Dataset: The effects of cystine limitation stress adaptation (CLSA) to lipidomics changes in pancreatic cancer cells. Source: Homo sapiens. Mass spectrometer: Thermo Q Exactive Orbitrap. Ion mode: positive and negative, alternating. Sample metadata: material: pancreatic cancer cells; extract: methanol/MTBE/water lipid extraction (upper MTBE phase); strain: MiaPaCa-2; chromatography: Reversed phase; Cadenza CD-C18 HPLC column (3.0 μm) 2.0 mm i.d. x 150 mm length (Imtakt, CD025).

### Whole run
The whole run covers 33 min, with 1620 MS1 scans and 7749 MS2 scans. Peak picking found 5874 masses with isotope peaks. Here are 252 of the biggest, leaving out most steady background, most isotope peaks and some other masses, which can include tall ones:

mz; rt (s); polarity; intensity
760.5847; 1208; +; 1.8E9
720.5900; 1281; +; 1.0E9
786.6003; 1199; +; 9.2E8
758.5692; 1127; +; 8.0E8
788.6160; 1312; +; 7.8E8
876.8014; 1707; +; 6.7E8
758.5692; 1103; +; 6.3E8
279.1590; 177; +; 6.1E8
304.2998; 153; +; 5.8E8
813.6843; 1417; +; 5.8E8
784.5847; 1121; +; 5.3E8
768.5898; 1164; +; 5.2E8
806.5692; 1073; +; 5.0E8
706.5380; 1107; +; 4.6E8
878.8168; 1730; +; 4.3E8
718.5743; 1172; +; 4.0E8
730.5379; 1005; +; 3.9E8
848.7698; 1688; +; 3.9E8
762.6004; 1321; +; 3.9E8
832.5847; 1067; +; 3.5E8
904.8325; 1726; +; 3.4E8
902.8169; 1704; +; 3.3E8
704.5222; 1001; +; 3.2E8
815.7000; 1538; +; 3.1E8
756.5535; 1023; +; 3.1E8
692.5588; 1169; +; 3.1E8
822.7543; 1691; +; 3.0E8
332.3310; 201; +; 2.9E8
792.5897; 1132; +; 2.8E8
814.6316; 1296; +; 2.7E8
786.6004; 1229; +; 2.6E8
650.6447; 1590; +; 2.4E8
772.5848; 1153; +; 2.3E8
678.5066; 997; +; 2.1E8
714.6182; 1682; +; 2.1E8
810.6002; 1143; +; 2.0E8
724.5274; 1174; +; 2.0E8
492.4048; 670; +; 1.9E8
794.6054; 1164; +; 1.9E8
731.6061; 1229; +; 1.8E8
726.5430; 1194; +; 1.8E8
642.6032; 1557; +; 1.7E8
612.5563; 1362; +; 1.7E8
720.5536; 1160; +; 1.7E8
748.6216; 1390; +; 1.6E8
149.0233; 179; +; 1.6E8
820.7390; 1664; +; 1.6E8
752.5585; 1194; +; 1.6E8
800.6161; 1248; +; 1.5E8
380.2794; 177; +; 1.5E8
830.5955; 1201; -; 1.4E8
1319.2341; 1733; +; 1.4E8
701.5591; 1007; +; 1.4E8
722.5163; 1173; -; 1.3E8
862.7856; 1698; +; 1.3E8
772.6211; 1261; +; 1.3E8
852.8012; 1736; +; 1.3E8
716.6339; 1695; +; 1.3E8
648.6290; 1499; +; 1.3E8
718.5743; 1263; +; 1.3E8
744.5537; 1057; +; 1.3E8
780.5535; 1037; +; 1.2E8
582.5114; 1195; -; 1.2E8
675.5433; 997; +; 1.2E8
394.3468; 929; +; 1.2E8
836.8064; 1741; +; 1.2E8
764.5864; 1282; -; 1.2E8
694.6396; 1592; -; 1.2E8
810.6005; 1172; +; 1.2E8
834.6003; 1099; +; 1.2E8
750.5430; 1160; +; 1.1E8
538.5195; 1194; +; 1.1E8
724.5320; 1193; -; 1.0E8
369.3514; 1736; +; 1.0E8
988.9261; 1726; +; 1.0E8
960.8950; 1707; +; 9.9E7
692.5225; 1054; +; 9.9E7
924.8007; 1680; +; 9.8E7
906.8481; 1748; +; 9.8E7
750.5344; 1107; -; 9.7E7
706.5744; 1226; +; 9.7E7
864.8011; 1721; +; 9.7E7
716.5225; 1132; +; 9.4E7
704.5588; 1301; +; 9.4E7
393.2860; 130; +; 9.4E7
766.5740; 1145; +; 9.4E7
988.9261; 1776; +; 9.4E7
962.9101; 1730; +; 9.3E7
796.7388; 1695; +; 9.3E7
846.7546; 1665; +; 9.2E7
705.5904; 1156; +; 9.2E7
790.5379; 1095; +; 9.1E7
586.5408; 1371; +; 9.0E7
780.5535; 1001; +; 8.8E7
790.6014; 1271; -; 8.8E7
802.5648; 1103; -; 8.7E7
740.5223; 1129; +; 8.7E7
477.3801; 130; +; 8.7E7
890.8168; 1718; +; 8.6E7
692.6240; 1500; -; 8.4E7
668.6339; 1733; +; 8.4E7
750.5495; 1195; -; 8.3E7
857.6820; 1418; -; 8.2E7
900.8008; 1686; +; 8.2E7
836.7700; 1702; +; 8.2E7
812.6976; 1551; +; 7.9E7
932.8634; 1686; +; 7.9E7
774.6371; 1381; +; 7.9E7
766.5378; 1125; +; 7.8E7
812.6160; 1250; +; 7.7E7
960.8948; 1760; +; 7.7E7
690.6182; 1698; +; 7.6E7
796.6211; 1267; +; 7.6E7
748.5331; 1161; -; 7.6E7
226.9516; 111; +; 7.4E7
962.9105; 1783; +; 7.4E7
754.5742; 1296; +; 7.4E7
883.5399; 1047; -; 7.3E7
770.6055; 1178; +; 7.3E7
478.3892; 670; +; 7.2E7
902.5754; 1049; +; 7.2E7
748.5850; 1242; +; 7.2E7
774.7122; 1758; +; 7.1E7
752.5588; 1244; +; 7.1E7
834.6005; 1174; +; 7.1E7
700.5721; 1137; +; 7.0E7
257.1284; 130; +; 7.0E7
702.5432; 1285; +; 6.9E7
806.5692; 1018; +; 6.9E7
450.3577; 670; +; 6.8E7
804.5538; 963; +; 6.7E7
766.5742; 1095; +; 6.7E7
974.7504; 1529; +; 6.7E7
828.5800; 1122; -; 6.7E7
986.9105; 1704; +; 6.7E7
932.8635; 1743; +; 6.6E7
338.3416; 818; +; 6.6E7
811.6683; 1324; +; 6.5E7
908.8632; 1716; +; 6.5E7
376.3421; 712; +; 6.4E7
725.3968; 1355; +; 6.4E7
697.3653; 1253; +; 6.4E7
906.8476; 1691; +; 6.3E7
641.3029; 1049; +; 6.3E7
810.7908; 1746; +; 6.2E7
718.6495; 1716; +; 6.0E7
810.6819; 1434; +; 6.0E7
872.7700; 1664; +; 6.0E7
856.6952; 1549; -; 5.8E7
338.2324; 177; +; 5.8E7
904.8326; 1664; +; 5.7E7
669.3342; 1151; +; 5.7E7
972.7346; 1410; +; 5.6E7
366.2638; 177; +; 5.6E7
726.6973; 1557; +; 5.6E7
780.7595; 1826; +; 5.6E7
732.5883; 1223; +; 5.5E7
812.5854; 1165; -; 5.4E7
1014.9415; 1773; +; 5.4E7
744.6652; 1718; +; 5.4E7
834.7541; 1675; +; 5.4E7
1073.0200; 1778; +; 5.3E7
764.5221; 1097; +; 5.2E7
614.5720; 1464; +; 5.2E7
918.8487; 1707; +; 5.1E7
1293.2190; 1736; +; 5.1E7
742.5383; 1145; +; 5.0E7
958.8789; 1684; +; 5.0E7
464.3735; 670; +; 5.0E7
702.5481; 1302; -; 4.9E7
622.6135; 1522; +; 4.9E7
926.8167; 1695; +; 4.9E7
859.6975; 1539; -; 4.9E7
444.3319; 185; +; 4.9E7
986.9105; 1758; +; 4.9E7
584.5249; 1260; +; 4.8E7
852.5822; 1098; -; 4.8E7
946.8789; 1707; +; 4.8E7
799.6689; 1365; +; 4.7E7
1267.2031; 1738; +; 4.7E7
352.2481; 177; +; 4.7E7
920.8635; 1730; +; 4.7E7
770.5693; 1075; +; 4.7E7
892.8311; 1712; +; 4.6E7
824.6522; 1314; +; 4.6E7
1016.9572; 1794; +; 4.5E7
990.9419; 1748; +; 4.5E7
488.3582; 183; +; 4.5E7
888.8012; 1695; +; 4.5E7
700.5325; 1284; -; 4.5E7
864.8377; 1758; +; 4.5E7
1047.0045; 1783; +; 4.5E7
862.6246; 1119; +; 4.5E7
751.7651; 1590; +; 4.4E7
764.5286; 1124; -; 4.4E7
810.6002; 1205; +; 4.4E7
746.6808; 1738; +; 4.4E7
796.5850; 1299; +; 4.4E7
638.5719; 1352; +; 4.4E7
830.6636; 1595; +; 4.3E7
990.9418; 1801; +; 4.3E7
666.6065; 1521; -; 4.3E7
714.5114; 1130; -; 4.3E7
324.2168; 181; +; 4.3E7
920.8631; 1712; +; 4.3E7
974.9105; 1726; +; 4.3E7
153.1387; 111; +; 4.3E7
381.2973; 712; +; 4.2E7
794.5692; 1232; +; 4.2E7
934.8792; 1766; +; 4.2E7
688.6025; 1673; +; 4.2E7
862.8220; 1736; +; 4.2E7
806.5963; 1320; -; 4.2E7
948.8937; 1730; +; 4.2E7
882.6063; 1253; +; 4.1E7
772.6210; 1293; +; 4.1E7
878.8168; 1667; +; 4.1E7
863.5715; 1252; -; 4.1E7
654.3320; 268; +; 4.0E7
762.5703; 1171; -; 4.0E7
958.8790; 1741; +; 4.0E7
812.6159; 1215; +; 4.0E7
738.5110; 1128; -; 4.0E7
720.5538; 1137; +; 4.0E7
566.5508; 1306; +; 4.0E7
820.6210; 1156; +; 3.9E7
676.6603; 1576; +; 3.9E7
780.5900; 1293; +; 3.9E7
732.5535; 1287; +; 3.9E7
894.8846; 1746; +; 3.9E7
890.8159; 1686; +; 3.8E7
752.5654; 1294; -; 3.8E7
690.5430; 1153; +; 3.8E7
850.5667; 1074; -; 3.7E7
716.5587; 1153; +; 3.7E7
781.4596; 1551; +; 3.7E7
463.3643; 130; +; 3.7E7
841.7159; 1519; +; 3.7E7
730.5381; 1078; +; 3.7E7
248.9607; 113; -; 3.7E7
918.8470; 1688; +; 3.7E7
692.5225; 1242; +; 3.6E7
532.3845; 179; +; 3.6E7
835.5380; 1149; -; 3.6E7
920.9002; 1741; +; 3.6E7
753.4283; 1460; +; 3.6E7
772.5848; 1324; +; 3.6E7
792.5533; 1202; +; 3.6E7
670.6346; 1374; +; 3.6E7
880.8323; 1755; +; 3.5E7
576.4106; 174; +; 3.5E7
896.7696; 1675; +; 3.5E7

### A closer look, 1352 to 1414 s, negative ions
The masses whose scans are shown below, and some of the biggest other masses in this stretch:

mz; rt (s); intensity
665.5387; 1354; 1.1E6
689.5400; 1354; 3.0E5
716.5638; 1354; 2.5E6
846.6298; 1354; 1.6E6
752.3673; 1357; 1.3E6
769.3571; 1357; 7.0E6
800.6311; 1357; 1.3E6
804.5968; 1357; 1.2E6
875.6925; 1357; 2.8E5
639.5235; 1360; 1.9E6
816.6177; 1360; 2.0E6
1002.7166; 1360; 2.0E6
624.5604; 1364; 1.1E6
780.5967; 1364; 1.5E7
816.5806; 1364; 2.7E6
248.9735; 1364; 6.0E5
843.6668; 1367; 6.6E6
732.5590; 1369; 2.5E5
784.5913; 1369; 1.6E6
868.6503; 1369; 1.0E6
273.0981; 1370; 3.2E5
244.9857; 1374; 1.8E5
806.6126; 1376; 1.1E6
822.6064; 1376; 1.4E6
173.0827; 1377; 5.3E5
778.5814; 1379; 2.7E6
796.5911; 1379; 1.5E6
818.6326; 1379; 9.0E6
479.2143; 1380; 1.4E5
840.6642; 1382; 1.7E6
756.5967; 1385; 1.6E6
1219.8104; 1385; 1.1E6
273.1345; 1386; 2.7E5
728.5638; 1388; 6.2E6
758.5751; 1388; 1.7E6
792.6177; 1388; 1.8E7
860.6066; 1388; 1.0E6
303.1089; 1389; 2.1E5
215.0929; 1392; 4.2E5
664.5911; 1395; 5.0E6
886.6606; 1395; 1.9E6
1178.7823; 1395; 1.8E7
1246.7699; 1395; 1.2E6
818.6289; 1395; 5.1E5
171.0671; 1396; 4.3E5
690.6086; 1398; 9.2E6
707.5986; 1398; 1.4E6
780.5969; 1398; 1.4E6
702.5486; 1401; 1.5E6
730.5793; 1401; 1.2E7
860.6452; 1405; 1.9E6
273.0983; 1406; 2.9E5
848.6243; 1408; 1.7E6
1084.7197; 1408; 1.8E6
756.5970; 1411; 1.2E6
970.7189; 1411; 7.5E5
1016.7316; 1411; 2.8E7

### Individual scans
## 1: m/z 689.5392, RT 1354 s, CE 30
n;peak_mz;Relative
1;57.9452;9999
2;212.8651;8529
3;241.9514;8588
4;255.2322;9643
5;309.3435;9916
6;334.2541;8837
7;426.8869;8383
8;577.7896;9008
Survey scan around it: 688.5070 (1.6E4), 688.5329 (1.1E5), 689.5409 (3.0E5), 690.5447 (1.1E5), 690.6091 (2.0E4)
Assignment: Reads as inorganic or metal-containing ion.

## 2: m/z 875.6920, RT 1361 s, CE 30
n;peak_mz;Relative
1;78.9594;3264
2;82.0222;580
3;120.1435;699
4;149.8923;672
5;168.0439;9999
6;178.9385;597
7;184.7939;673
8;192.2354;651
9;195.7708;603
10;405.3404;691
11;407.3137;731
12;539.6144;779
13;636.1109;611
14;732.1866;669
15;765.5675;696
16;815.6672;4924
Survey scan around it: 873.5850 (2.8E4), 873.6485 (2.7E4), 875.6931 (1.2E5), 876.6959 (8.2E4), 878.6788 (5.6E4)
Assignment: Likely the lipid SM 42:1;O3 (C47H95N2O7P, [M+HCOO]-).
Peak assignments:
78.9594 O3P-
168.0439 C4H11NO4P-
178.9385 C3O7P-
407.3137 C20H43N2O6-
815.6672 C46H92N2O7P- (loss of C2H4O2)

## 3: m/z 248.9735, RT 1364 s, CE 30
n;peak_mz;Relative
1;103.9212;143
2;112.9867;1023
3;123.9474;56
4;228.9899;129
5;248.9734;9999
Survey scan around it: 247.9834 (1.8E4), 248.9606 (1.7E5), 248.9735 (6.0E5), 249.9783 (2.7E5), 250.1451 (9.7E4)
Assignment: Reads as inorganic or metal-containing ion.

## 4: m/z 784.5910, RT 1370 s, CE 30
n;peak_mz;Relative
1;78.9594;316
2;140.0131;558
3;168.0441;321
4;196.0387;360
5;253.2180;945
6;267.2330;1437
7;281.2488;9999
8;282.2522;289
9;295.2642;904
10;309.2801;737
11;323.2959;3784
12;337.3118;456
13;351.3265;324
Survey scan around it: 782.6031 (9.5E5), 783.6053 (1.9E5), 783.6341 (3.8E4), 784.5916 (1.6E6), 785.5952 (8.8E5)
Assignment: Best ion formula, uncertain: C44H83NO8P-.
Peak assignments:
253.2180 C16H29O2-
267.2330 C17H31O2-
281.2488 C18H33O2-
295.2642 C19H35O2-
309.2801 C20H37O2-
323.2959 C21H39O2-
337.3118 C22H41O2-

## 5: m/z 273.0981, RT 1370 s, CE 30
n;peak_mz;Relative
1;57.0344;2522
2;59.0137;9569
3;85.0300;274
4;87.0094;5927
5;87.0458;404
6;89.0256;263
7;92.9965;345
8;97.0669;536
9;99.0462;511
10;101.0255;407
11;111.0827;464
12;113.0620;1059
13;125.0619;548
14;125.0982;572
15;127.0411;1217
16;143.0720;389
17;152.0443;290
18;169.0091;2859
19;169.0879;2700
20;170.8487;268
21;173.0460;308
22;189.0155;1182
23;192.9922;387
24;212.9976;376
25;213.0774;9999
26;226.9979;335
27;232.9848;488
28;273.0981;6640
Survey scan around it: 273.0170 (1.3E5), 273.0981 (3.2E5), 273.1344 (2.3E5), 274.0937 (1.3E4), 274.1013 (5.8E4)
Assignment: The ion is C12H17O7-.
Peak assignments:
57.0344 C3H5O-
59.0137 C2H3O2-
87.0094 C3H3O3-
87.0458 C4H7O2-
97.0669 C6H9O-
125.0619 C7H9O2-
125.0982 C8H13O-
127.0411 C6H7O3-
169.0879 C9H13O3-
213.0774 C10H13O5- (loss of C2H4O2)
273.0981 C12H17O7- precursor

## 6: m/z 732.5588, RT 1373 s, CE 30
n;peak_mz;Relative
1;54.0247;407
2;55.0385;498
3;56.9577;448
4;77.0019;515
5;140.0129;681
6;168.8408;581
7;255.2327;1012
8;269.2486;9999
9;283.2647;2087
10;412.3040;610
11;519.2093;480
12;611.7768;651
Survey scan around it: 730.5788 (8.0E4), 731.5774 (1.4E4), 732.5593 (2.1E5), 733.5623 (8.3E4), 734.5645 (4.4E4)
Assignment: The fragments point to phosphatidylethanolamine: PE 17:0_18:0, C40H80NO8P, [M-H]-.
Peak assignments:
255.2327 C16H31O2-
269.2486 C17H33O2-
283.2647 C18H35O2-

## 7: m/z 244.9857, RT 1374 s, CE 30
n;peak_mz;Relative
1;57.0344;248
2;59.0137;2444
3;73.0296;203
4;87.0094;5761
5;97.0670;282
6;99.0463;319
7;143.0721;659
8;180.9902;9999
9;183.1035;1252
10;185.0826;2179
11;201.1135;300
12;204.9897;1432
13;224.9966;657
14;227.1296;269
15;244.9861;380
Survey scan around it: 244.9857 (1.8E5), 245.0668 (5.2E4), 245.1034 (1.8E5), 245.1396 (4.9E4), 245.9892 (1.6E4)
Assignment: Tentative formulas, best first: C8H6O7P- 0.58. If right, neutral C8H7O7P, [M-H]-. If C8H6O7P-: peaks explained: 87.0094 C3H3O3-, 59.0137 C2H3O2-. The spectrum may be mixed.

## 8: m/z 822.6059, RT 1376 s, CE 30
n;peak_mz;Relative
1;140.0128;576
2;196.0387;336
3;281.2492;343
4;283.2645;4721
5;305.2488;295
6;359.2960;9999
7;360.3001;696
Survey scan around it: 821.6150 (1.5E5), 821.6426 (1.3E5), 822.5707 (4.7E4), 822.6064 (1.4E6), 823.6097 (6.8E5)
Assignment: Lipid: PE 18:0_24:4 (C47H86NO8P, [M-H]-). Double-bond positions are not determined.
Peak assignments:
140.0128 C2H7NO4P-
283.2645 C18H35O2-
359.2960 C24H39O2-

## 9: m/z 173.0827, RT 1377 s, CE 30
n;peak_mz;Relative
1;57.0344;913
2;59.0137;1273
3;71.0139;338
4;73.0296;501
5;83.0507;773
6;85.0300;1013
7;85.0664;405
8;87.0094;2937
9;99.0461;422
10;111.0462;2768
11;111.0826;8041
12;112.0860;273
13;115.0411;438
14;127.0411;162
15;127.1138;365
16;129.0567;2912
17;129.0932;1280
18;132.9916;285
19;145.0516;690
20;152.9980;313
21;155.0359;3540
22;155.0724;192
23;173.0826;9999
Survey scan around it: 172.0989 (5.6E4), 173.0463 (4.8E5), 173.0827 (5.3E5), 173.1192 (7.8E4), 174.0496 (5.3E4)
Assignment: The ion is C8H13O4-.
Peak assignments:
57.0344 C3H5O-
59.0137 C2H3O2-
71.0139 C3H3O2-
73.0296 C3H5O2-
83.0507 C5H7O- (loss of C3H6O3)
85.0300 C4H5O2- (loss of C4H8O2)
85.0664 C5H9O- (loss of C3H4O3)
87.0094 C3H3O3- (loss of C5H10O)
99.0461 C5H7O2- (loss of C3H6O2)
111.0462 C6H7O2- (loss of C2H6O2)
111.0826 C7H11O- (loss of CH2O3)
115.0411 C5H7O3- (loss of C3H6O)
129.0567 C6H9O3- (loss of C2H4O)
145.0516 C6H9O4- (loss of C2H4)
173.0826 C8H13O4- precursor

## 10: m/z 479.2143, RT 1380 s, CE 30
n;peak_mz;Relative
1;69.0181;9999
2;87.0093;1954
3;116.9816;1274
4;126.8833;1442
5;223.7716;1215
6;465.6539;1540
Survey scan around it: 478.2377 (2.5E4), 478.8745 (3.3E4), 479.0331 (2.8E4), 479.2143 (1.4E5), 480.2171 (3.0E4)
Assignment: Best ion formula, uncertain: C21H35O12-. Another ion of the same compound would help confirm this.

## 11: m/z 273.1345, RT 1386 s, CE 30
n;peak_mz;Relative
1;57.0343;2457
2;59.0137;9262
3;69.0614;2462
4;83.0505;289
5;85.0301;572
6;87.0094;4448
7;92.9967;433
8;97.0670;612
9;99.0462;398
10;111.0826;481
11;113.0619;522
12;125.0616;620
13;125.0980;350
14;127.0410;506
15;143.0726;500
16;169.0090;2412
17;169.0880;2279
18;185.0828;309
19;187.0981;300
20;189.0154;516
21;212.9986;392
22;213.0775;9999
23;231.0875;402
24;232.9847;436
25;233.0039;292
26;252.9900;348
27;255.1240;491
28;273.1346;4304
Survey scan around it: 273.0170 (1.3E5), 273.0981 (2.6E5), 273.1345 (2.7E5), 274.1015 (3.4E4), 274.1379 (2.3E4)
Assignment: The ion is C13H21O6-.
Peak assignments:
57.0343 C3H5O-
59.0137 C2H3O2-
85.0301 C4H5O2-
87.0094 C3H3O3-
111.0826 C7H11O-
125.0616 C7H9O2-
127.0410 C6H7O3-
169.0880 C9H13O3-
213.0775 C10H13O5- (loss of C3H8O)
231.0875 C10H15O6- (loss of C3H6)
255.1240 C13H19O5- (loss of H2O)
273.1346 C13H21O6- precursor

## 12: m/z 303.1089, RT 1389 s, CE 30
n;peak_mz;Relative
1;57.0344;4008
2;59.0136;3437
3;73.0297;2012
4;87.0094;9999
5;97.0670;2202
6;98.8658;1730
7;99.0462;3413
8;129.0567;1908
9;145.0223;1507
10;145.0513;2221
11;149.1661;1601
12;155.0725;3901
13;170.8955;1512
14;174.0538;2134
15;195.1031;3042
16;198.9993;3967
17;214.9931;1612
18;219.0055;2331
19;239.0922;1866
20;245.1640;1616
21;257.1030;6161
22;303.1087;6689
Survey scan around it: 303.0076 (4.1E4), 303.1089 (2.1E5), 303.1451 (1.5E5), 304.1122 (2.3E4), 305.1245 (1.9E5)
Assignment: The ion is C13H19O8-.
Peak assignments:
57.0344 C3H5O-
59.0136 C2H3O2-
73.0297 C3H5O2-
87.0094 C3H3O3-
129.0567 C6H9O3-
145.0513 C6H9O4-
195.1031 C11H15O3-
239.0922 C12H15O5- (loss of CH2O2 + H2O)
257.1030 C12H17O6- (loss of CH2O2)
303.1087 C13H19O8- precursor

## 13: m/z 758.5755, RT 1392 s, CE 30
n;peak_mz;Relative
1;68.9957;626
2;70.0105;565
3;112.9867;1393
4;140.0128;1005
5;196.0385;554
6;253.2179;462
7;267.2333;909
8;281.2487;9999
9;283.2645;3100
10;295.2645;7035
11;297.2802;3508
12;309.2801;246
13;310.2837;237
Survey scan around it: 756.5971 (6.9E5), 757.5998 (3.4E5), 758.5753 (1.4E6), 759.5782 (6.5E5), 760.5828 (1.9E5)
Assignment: Likely formula C42H82NO8P ([M-H]-, ion C42H81NO8P-). Class: Glycerophospholipids.
Peak assignments:
140.0128 C2H7NO4P-
196.0385 C5H11NO5P-
253.2179 C16H29O2-
267.2333 C17H31O2-
281.2487 C18H33O2-
283.2645 C18H35O2-
295.2645 C19H35O2-
297.2802 C19H37O2-

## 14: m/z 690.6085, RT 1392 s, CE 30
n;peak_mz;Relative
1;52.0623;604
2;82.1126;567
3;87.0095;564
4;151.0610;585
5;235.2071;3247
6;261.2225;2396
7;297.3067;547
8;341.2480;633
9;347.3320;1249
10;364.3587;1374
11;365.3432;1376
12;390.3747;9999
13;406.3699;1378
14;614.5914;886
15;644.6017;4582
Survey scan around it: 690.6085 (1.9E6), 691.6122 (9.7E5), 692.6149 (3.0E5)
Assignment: The ion is C43H80NO5-.
Peak assignments:
87.0095 C3H3O3-
151.0610 C5H11O5-
235.2071 C16H27O-
261.2225 C18H29O-
341.2480 C23H33O2-
347.3320 C24H43O-
364.3587 C24H46NO-
365.3432 C24H45O2-
390.3747 C26H48NO-
406.3699 C26H48NO2-
644.6017 C42H78NO3- (loss of CH2O2)

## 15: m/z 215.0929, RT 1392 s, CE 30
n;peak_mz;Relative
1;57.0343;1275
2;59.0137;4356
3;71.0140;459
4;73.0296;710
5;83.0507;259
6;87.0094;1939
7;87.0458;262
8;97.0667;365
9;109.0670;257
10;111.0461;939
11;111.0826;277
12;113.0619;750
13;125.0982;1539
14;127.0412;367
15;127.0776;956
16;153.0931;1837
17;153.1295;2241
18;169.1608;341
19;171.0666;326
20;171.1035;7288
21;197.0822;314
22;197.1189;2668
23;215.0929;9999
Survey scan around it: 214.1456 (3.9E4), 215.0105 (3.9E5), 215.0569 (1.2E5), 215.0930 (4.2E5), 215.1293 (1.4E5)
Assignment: Best ion formula, uncertain: C10H15O5-. The spectrum may be mixed.
Peak assignments:
57.0343 C3H5O-
59.0137 C2H3O2-
71.0140 C3H3O2-
73.0296 C3H5O2-
87.0094 C3H3O3-
97.0667 C6H9O-
111.0461 C6H7O2-
125.0982 C8H13O- (loss of C2H2O4)
153.0931 C9H13O2- (loss of CH2O3)
171.0666 C8H11O4- (loss of C2H4O)
171.1035 C9H15O3- (loss of CO2)
197.0822 C10H13O4- (loss of H2O)
215.0929 C10H15O5- precursor

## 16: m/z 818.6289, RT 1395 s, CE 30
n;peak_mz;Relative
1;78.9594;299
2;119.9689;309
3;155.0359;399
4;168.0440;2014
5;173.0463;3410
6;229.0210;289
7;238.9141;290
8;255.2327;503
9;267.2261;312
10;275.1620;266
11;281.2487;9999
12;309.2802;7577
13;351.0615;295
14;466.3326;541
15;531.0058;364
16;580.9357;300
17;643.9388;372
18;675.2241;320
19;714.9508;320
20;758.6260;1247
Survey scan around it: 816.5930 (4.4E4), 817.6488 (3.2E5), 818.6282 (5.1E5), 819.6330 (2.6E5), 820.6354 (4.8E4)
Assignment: Likely formula C44H88NO7P ([M+HCOO]-, ion C45H89NO9P-).
Peak assignments:
168.0440 C4H11NO4P-
173.0463 C7H9O5-
255.2327 C16H31O2-
281.2487 C18H33O2-
309.2802 C20H37O2-
466.3326 C23H49NO6P-

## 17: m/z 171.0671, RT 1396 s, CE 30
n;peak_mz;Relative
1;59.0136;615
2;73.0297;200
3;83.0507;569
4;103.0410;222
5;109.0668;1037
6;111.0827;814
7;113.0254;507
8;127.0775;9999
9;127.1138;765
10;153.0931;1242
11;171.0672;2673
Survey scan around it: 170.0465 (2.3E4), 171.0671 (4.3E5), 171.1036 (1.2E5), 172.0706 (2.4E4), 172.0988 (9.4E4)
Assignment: Precursor loses CO2 to 127.0775. Fragments with one fitting formula: 83.0507 C5H7O-, 59.0136 C2H3O2-.

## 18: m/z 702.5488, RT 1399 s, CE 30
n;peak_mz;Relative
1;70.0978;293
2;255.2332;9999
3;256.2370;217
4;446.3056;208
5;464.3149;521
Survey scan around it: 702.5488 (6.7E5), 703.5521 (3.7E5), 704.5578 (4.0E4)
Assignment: Likely formula C39H78NO7P ([M-H]-, ion C39H77NO7P-).
Peak assignments:
255.2332 C16H31O2-
464.3149 C23H47NO6P-

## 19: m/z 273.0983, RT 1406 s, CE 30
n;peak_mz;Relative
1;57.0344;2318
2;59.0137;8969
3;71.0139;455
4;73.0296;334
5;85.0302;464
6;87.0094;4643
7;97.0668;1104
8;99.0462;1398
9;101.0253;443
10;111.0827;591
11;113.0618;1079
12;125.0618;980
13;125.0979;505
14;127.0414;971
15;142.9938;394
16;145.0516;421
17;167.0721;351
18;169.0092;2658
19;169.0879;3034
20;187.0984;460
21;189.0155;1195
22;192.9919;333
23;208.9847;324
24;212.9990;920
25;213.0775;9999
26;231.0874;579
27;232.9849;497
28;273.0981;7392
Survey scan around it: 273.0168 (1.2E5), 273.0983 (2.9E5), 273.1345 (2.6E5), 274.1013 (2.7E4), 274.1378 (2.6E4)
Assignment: The ion is C12H17O7-.
Peak assignments:
57.0344 C3H5O-
59.0137 C2H3O2-
71.0139 C3H3O2-
85.0302 C4H5O2-
87.0094 C3H3O3-
97.0668 C6H9O-
99.0462 C5H7O2-
101.0253 C4H5O3-
113.0618 C6H9O2-
125.0618 C7H9O2-
125.0979 C8H13O-
145.0516 C6H9O4-
169.0879 C9H13O3-
187.0984 C9H15O4- (loss of C3H2O3)
213.0775 C10H13O5- (loss of C2H4O2)
231.0874 C10H15O6- (loss of C2H2O)
273.0981 C12H17O7- precursor

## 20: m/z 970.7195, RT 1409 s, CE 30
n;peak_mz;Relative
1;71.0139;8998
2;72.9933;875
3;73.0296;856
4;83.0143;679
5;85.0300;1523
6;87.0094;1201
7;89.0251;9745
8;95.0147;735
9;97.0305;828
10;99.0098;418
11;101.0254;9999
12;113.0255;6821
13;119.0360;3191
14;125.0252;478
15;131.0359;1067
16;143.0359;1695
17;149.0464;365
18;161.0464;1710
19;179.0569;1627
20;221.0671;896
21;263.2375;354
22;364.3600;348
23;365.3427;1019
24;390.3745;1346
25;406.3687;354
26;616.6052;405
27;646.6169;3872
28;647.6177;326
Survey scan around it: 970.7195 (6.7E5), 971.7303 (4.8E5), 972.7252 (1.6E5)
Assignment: Likely formula C54H101NO13 ([M-H]-, ion C54H100NO13-).
Peak assignments:
71.0139 C3H3O2-
72.9933 C2HO3-
73.0296 C3H5O2-
83.0143 C4H3O2-
85.0300 C4H5O2-
87.0094 C3H3O3-
89.0251 C3H5O3-
95.0147 C5H3O2-
97.0305 C5H5O2-
99.0098 C4H3O3-
101.0254 C4H5O3-
119.0360 C4H7O4-
125.0252 C6H5O3-
131.0359 C5H7O4-
143.0359 C6H7O4-
161.0464 C6H9O5-
179.0569 C6H11O6-
221.0671 C8H13O7-
365.3427 C24H45O2-
390.3745 C26H48NO-
616.6052 C41H78NO2-
646.6169 C42H80NO3-

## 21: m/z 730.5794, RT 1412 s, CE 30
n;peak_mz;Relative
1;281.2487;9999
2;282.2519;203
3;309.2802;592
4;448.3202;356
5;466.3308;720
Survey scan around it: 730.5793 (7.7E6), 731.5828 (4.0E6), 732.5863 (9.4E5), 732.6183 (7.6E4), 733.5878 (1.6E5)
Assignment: Likely formula C41H82NO7P ([M-H]-, ion C41H81NO7P-).
Peak assignments:
281.2487 C18H33O2-
309.2802 C20H37O2-
466.3308 C23H49NO6P-

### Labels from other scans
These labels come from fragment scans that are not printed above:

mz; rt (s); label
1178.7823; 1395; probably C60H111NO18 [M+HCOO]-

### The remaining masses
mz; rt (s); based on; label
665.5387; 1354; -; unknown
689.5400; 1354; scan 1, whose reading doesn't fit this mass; unknown
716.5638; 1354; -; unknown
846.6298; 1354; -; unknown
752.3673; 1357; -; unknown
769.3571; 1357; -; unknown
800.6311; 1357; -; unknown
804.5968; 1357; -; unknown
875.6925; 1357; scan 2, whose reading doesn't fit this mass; unknown
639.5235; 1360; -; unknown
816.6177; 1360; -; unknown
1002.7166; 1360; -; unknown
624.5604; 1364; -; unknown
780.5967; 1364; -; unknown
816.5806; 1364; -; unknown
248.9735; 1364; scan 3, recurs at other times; probably an inorganic or metal-containing ion (perhaps background, or a peak's tail)
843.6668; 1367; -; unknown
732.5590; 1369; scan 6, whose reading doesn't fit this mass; unknown
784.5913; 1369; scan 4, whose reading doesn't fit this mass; unknown
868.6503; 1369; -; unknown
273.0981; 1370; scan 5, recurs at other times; C12H17O7- (perhaps background, or a peak's tail)
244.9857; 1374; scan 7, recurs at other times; unknown (perhaps background, or a peak's tail)
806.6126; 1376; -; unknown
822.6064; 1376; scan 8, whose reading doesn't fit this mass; unknown
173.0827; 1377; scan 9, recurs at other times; C8H13O4- (perhaps background, or a peak's tail)
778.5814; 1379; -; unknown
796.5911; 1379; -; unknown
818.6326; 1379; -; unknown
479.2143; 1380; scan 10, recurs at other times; tentatively C21H35O12- (perhaps background, or a peak's tail)
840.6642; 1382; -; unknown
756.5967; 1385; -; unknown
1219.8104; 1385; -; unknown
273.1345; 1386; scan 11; C13H21O6-
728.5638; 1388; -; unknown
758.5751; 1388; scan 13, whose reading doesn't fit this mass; unknown
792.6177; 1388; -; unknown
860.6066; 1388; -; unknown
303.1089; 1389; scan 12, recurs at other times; C13H19O8- (perhaps background, or a peak's tail)
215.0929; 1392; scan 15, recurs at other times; tentatively C10H15O5- (the spectrum may be mixed) (perhaps background, or a peak's tail)
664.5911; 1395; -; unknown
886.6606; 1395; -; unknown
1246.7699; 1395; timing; probably [M+HCOO+HCOONa]- of the molecule that gives 1178.7823 (C60H111NO18)
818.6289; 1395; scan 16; probably C44H88NO7P [M+HCOO]-
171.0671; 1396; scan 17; unknown
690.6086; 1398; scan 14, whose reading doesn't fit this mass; unknown
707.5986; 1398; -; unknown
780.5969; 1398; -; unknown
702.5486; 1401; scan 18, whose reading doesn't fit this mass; unknown
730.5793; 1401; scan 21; probably C41H82NO7P [M-H]-
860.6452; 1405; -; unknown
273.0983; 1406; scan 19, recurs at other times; C12H17O7- (perhaps background, or a peak's tail)
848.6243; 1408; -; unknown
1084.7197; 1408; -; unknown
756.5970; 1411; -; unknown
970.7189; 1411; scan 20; probably C54H101NO13 [M-H]-
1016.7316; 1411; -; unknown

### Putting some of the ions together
- At 1395 s, 2 masses probably come from one molecule, C60H111NO18: 1178.7823 [M+HCOO]- and 1246.7699 [M+HCOO+HCOONa]-.